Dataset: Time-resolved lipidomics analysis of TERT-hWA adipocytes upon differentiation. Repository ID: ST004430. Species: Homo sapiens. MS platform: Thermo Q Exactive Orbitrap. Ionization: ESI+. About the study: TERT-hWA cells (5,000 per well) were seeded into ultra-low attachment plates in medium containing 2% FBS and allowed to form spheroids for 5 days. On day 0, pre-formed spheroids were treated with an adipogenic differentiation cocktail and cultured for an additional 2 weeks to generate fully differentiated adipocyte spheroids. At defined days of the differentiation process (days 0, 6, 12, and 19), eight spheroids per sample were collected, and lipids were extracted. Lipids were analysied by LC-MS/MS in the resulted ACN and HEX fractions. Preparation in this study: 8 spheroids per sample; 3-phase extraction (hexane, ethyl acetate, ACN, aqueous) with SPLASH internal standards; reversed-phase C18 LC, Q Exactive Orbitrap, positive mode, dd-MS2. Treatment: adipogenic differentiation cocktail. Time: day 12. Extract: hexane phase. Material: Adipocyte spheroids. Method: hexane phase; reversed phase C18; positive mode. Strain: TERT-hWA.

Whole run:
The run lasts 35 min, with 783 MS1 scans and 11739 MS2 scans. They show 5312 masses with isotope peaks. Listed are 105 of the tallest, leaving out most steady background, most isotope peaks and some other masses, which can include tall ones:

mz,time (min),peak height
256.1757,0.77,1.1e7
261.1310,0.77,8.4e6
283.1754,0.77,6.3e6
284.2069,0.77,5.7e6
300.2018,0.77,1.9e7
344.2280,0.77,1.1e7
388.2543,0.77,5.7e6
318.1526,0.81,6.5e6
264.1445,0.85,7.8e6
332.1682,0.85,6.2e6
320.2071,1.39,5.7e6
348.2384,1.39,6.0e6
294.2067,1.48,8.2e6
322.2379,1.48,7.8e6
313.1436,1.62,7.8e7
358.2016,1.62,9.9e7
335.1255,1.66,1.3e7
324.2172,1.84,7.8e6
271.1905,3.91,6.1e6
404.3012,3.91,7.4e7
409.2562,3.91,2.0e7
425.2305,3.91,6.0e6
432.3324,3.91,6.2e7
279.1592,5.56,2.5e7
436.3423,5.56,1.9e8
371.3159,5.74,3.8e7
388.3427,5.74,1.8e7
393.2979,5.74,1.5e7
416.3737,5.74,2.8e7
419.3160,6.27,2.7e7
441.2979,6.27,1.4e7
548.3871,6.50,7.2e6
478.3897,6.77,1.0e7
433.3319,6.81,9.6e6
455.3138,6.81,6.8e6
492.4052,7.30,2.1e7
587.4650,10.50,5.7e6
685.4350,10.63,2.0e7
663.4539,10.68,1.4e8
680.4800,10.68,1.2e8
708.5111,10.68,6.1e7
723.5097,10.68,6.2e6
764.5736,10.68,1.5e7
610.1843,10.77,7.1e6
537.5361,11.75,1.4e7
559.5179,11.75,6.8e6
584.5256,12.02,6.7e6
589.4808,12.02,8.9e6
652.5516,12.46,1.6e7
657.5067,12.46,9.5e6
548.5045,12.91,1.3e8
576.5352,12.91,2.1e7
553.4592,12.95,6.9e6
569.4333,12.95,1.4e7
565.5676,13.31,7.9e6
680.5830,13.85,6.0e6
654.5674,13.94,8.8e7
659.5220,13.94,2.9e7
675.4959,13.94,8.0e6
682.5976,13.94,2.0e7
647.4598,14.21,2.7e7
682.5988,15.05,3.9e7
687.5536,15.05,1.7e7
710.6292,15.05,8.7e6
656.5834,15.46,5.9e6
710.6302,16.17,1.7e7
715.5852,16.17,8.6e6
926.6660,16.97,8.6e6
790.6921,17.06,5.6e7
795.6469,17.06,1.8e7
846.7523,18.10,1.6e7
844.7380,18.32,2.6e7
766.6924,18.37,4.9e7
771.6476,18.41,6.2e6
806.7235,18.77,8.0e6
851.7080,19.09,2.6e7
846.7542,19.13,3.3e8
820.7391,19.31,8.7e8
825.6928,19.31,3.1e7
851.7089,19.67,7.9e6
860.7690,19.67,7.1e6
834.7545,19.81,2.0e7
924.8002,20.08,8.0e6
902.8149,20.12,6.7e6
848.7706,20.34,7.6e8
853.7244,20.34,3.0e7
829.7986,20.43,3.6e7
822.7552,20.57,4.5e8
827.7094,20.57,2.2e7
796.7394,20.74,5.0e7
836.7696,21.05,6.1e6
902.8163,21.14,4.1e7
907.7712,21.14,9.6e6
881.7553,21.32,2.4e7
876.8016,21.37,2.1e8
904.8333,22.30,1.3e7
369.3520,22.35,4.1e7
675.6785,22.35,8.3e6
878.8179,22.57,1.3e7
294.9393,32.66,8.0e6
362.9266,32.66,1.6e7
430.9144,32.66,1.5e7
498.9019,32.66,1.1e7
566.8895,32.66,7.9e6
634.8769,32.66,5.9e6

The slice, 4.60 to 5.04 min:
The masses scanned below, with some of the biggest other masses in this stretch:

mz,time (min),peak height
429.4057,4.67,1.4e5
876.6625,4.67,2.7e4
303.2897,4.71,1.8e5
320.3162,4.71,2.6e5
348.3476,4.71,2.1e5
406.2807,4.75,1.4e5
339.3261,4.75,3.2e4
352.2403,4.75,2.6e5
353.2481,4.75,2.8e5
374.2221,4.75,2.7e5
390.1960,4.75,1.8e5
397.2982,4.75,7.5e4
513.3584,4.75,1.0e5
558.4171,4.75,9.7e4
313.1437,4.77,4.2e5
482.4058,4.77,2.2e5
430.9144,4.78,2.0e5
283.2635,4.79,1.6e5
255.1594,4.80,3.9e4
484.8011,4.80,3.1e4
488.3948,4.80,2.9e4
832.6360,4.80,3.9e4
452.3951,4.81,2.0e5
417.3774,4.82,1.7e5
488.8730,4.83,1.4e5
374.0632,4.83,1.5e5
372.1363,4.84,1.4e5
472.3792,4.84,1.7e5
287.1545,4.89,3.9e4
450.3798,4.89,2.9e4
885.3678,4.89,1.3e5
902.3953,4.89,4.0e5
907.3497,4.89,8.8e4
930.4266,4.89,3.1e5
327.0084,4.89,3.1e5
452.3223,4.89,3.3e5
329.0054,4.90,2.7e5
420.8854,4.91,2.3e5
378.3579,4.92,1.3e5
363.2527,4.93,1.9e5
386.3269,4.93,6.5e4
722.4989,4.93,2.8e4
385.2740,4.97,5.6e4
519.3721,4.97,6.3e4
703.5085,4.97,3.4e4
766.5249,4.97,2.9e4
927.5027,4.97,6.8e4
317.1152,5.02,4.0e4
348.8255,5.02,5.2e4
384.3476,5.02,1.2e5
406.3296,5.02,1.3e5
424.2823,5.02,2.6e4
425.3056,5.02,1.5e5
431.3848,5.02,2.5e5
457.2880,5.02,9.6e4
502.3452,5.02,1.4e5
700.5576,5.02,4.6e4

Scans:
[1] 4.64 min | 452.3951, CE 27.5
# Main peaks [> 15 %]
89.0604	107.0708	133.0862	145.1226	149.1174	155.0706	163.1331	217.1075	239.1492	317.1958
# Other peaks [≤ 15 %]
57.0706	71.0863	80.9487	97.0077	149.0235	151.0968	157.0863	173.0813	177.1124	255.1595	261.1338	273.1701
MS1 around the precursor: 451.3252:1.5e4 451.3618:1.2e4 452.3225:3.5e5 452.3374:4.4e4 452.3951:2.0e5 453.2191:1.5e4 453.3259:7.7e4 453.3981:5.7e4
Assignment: Fragment formulas: 239.1492 C10H23O6+, 163.1331 C8H19O3+, 155.0706 C8H11O3+, 149.1174 C7H17O3+, 145.1226 C8H17O2+, 107.0708 C4H11O3+. Ion C24H54NO6+, likely [M+NH4]+ of C24H50O6; structure open. (p = 0.79) The spectrum may be mixed.
Chance of each structure for C24H50O6 [M+NH4]+:
  CCCCCCCCCCCCCCOCCOCCOCCOCCOCCO 19%
  CCCCCCCCCCOCCOCCOCCOCCOCCOCCCC 9%
  none of these 72%

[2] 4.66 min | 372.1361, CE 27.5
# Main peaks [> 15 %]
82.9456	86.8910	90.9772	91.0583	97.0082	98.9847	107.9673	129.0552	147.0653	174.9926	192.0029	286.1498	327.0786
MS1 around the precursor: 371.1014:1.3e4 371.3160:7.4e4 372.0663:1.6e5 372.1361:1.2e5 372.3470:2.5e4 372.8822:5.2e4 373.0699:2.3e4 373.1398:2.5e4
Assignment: Losses from the precursor: C2H7N to 327.0786. Small ions: 129.0552 C6H9O3+. The spectrum may be mixed.

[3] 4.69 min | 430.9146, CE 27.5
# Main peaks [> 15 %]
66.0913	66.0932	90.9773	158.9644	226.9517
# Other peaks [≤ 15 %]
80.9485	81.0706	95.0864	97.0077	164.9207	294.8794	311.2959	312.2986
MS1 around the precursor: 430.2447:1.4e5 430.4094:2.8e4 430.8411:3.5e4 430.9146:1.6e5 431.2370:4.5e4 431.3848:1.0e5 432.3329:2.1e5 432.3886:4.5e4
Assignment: Reads as salt cluster ion. (p = 0.84) The spectrum may be mixed.

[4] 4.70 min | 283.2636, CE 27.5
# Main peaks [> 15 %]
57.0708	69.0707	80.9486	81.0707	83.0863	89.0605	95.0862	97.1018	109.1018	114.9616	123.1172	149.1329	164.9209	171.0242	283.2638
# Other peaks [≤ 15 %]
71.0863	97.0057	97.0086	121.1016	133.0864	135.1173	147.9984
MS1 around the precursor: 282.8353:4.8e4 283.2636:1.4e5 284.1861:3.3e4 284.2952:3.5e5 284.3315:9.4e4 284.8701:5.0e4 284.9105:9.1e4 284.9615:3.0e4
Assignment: Fragment formulas: 109.1018 C8H13+, 97.1018 C7H13+, 95.0862 C7H11+, 83.0863 C6H11+, 81.0707 C6H9+, 57.0708 C4H9+. Ion C18H35O2+, likely [M+H]+ of C18H34O2; structure open. (p = 0.90)

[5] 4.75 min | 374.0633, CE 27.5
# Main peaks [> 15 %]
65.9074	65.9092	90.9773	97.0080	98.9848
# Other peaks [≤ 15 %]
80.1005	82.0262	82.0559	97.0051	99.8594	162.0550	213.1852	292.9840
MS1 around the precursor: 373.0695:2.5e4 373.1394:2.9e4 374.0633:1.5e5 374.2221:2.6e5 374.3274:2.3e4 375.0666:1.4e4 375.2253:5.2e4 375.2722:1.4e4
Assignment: Reads as inorganic or metal-containing ion. (p = 0.80) The spectrum may be mixed.

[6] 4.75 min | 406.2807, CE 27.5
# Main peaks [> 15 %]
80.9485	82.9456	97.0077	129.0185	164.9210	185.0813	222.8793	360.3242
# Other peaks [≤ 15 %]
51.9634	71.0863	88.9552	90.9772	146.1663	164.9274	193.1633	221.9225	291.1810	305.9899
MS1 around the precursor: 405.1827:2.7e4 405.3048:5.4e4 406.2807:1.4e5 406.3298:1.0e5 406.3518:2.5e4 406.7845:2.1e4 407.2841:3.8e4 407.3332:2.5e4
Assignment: Small ions: 146.1663 C7H20N3+, 71.0863 C5H11+. The spectrum may be mixed.

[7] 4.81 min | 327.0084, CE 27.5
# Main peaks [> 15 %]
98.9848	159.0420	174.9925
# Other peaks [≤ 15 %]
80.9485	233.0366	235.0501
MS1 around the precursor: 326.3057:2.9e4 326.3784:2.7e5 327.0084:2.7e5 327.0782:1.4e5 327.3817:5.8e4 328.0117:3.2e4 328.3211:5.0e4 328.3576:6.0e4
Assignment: Tentative composition C9H19Cl3O4P+.

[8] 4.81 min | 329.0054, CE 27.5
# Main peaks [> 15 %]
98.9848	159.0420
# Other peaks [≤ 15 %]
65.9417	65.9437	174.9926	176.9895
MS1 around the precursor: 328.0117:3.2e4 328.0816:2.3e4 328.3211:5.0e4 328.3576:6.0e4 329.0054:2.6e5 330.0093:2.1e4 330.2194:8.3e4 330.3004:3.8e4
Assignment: Tentative composition C9H19Cl3O4P+. What was isolated is the M+2 isotope of that ion.

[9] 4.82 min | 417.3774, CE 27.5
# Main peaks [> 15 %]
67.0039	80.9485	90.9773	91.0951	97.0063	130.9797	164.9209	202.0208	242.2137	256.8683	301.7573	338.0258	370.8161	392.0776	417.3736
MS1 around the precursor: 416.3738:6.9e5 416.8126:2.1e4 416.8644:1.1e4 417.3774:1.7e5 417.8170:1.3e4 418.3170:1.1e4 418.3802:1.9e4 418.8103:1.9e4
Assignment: Tentative composition C24H50NO4+. What was isolated is the M+1 isotope of that ion.

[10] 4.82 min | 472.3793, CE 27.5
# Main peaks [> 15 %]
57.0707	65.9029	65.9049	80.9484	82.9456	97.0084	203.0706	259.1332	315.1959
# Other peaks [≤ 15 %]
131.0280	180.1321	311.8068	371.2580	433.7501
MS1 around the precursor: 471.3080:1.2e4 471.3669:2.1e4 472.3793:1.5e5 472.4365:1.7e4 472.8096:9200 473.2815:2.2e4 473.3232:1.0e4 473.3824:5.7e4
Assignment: Fragments: 315.1959 C20H27O3+, 57.0707 C4H9+. Tentative composition C30H50NO3+. Some main peaks are unassigned, so the spectrum may be mixed.

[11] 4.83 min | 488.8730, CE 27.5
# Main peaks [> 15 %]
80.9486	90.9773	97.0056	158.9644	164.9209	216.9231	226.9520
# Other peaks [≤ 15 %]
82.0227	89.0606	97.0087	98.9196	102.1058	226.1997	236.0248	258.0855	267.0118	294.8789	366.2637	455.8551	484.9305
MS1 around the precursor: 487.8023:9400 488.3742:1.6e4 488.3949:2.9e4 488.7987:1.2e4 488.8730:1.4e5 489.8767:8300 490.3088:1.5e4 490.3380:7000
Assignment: Reads as inorganic or metal-containing ion. (p = 0.80)

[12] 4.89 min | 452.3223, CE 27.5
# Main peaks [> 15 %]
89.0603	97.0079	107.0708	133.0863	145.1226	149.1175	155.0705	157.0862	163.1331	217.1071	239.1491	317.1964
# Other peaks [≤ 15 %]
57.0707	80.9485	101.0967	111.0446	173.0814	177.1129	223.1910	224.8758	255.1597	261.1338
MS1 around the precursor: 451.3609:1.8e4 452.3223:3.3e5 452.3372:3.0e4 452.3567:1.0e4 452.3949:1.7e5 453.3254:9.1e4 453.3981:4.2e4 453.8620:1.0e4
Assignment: Assigned product ions: 163.1331 C8H19O3+, 89.0603 C4H9O2+. Likely Bis[2-(2-butoxyethoxy)ethyl] hexandioate, CCCCOCCOCCOC(=O)CCCCC(=O)OCCOCCOCCCC (C22H42O8, [M+NH4]+). (p = 0.72).
Chance of each structure for C22H42O8 [M+NH4]+:
  Bis[2-(2-butoxyethoxy)ethyl] hexandioate, CCCCOCCOCCOC(=O)CCCCC(=O)OCCOCCOCCCC 72%
  none of these 28%

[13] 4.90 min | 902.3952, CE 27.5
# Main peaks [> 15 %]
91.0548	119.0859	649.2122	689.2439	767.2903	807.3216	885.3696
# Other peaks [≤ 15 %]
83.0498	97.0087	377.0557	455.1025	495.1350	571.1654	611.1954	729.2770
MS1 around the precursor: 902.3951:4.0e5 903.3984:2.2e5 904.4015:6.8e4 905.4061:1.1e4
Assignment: Tentative composition C53H62NO8P2+. This ion alone may not settle the call. (p = 0.73)

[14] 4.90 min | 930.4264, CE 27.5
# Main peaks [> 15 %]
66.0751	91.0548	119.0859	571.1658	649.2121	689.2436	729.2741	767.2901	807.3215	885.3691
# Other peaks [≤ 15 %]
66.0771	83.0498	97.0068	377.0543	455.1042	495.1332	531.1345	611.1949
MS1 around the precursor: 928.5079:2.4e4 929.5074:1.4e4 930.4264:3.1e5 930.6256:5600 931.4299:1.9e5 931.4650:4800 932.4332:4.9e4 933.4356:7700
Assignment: Losses from the precursor: C2H7N to 885.3691. Small ions: 119.0859 C9H11+, 91.0548 C7H7+, 83.0498 C5H7O+.

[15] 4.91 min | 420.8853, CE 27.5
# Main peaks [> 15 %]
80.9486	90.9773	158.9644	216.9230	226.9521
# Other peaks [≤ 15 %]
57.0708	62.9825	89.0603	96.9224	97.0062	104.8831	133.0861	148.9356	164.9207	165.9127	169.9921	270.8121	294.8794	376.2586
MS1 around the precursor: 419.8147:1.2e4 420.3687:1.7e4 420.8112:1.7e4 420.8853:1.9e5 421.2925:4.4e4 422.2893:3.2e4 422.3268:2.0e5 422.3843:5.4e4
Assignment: Reads as inorganic or metal-containing ion. (p = 0.80)

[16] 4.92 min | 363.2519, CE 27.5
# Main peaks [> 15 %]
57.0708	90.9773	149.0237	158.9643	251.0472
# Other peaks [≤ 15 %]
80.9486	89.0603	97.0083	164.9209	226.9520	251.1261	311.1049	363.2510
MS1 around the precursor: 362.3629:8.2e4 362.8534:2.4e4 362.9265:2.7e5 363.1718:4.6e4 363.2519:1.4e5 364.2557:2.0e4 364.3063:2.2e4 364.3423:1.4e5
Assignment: Fragments: 251.1261 C12H20NaO4+, 57.0708 C4H9+. The ion is C20H36NaO4+. Some main peaks are unassigned, so the spectrum may be mixed. The spectrum may be mixed.

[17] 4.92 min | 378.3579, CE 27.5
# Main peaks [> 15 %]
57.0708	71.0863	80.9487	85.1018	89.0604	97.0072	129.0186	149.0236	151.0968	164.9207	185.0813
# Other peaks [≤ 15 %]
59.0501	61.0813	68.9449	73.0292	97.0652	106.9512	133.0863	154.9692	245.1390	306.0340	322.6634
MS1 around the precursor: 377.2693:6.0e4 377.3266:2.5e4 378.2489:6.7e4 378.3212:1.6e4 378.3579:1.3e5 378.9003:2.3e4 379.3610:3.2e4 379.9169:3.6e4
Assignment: Fragments: 151.0968 C6H15O4+, 85.1018 C6H13+, 73.0292 C3H5O2+, 71.0863 C5H11+, 59.0501 C3H7O+, 57.0708 C4H9+. Tentative composition C21H48NO4+.

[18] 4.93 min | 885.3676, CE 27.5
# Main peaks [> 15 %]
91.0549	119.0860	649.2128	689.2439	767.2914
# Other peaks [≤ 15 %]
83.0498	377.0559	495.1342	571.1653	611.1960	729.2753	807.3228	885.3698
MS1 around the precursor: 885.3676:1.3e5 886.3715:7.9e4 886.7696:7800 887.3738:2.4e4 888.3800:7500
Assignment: Elutes with scan 13, and the two masses fit one molecule, C53H58O8P2, as [M+NH4]+ there and [M+H]+ here. Assigned product ions: 689.2439 C38H43O8P2+, 649.2128 C35H39O8P2+, 119.0860 C9H11+. [M+H]+ of C53H58O8P2; best candidate, uncertain: CC(C)(c1ccccc1)c1ccc(OP2(=O)OCC3(CO2)COP(=O)(Oc2ccc(C(C)(C)c4ccccc4)cc2C(C)(C)c2ccccc2)OC3)c(C(C)(C)c2ccccc2)c1. (p = 0.56).
Chance of each structure for C53H58O8P2 [M+H]+:
  CC(C)(c1ccccc1)c1ccc(OP2(=O)OCC3(CO2)COP(=O)(Oc2ccc(C(C)(C)c4ccccc4)cc2C(C)(C)c2ccccc2)OC3)c(C(C)(C)c2ccccc2)c1 56%
  none of these 44%

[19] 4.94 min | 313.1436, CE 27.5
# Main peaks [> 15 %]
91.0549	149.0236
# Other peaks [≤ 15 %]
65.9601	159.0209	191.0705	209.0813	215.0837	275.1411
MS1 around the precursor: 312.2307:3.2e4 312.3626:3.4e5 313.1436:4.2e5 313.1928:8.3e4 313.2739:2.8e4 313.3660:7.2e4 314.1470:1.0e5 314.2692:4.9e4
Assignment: [M+H]+ of C19H20O4; probably Benzyl butyl phthalate, CCCCOC(=O)c1ccccc1C(=O)OCc1ccccc1 or a near isomer. (p = 0.83) Class: Benzene and substituted derivatives.

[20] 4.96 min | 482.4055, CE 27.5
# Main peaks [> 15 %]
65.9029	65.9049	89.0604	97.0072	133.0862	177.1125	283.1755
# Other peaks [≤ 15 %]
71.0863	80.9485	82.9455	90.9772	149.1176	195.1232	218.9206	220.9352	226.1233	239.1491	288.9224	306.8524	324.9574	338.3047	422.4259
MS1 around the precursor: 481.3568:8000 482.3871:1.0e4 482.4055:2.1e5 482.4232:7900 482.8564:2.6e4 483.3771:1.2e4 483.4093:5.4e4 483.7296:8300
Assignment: Ion C25H56NO7+, likely [M+NH4]+ of C25H52O7; structure open. This scan alone may not settle the call. (p = 0.90).
Chance of each structure for C25H52O7 [M+NH4]+:
  CCCCCCCCCCCCCOCCOCCOCCOCCOCCOCCO 27%
  CCCCCCCCCCCC(C)OCCOCCOCCOCCOCCOCCO (in silico) 4%
  none of these 69%

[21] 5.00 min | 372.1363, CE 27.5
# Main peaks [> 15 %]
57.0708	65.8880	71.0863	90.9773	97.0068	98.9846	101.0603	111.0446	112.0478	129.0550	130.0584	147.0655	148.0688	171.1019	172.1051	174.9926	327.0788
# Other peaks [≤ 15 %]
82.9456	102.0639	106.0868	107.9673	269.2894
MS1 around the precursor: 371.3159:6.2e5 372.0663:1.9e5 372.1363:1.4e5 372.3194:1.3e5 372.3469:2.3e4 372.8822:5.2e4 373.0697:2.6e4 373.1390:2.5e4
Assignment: Small ions: 129.0550 C6H9O3+, 111.0446 C6H7O2+, 101.0603 C5H9O2+, 71.0863 C5H11+, 57.0708 C4H9+. The spectrum may be mixed.

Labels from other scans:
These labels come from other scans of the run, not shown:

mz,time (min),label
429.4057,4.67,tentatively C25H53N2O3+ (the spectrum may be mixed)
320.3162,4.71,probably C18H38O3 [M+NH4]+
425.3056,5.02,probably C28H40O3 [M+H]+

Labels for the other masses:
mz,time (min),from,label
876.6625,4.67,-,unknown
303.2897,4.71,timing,probably [M+H]+ of the molecule that gives 320.3162 (C18H38O3)
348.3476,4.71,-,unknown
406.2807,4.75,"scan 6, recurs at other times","unknown (perhaps background, or a peak's tail)"
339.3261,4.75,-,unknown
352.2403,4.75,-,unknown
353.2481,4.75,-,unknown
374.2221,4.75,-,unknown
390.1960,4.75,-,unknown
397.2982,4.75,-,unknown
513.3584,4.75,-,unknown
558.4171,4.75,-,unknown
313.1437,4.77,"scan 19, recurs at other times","likely Benzyl butyl phthalate or an isomer, C19H20O4 [M+H]+, usually a lab contaminant (perhaps background, or a peak's tail)"
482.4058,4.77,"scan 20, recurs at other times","probably C25H52O7 [M+NH4]+ (perhaps background, or a peak's tail)"
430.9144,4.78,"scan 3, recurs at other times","probably a salt cluster ion (perhaps background, or a peak's tail)"
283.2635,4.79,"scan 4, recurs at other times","probably C18H34O2 [M+H]+ (perhaps background, or a peak's tail)"
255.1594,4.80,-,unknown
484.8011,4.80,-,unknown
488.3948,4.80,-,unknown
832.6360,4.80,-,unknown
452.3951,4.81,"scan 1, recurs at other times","probably C24H50O6 [M+NH4]+ (the spectrum may be mixed) (perhaps background, or a peak's tail)"
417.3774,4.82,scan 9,perhaps an isotope peak of C24H50NO4+
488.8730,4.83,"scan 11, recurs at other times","probably an inorganic or metal-containing ion (perhaps background, or a peak's tail)"
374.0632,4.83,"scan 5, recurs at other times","probably an inorganic or metal-containing ion (perhaps background, or a peak's tail)"
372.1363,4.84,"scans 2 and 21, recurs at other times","unknown (perhaps background, or a peak's tail)"
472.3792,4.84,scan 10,tentatively C30H50NO3+ (the spectrum may be mixed)
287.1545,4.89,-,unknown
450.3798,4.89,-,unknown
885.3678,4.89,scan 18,"tentatively CC(C)(c1ccccc1)c1ccc(OP2(=O)OCC3(CO2)COP(=O)(Oc2ccc(C(C)(C)c4ccccc4)cc2C(C)(C)c2ccccc2)OC3)c(C(C)(C)c2ccccc2)c1, C53H58O8P2 [M+H]+, usually a lab contaminant"
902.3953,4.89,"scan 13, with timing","probably [M+NH4]+ of the molecule that gives 885.3678 (C53H58O8P2), usually a lab contaminant"
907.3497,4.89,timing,"probably [M+Na]+ of the molecule that gives 885.3678 (C53H58O8P2), usually a lab contaminant"
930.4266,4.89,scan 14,unknown
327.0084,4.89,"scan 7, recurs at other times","tentatively C9H19Cl3O4P+ (perhaps background, or a peak's tail)"
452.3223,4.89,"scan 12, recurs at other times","likely Bis[2-(2-butoxyethoxy)ethyl] hexandioate, C22H42O8 [M+NH4]+, usually a lab contaminant (perhaps background, or a peak's tail)"
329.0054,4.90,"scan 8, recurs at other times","perhaps an isotope peak of C9H19Cl3O4P+ (perhaps background, or a peak's tail)"
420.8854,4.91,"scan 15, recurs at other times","probably an inorganic or metal-containing ion (perhaps background, or a peak's tail)"
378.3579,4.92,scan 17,tentatively C21H48NO4+
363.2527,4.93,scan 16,probably C20H36NaO4+ (the spectrum may be mixed)
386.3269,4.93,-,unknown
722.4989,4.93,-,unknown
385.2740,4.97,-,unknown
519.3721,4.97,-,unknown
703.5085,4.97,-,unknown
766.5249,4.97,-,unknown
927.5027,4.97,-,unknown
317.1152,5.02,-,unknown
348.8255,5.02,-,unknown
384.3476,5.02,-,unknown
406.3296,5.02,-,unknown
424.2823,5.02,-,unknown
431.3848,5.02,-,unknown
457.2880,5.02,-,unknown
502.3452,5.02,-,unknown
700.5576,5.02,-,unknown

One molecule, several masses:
- At 4.71 min, 2 masses probably come from one molecule, C18H38O3: 320.3162 [M+NH4]+ and 303.2897 [M+H]+.
- At 4.89 min, 3 masses probably come from one molecule, tentatively CC(C)(c1ccccc1)c1ccc(OP2(=O)OCC3(CO2)COP(=O)(Oc2ccc(C(C)(C)c4ccccc4)cc2C(C)(C)c2ccccc2)OC3)c(C(C)(C)c2ccccc2)c1 (C53H58O8P2), usually a lab contaminant: 885.3678 [M+H]+, 907.3497 [M+Na]+ and 902.3953 [M+NH4]+.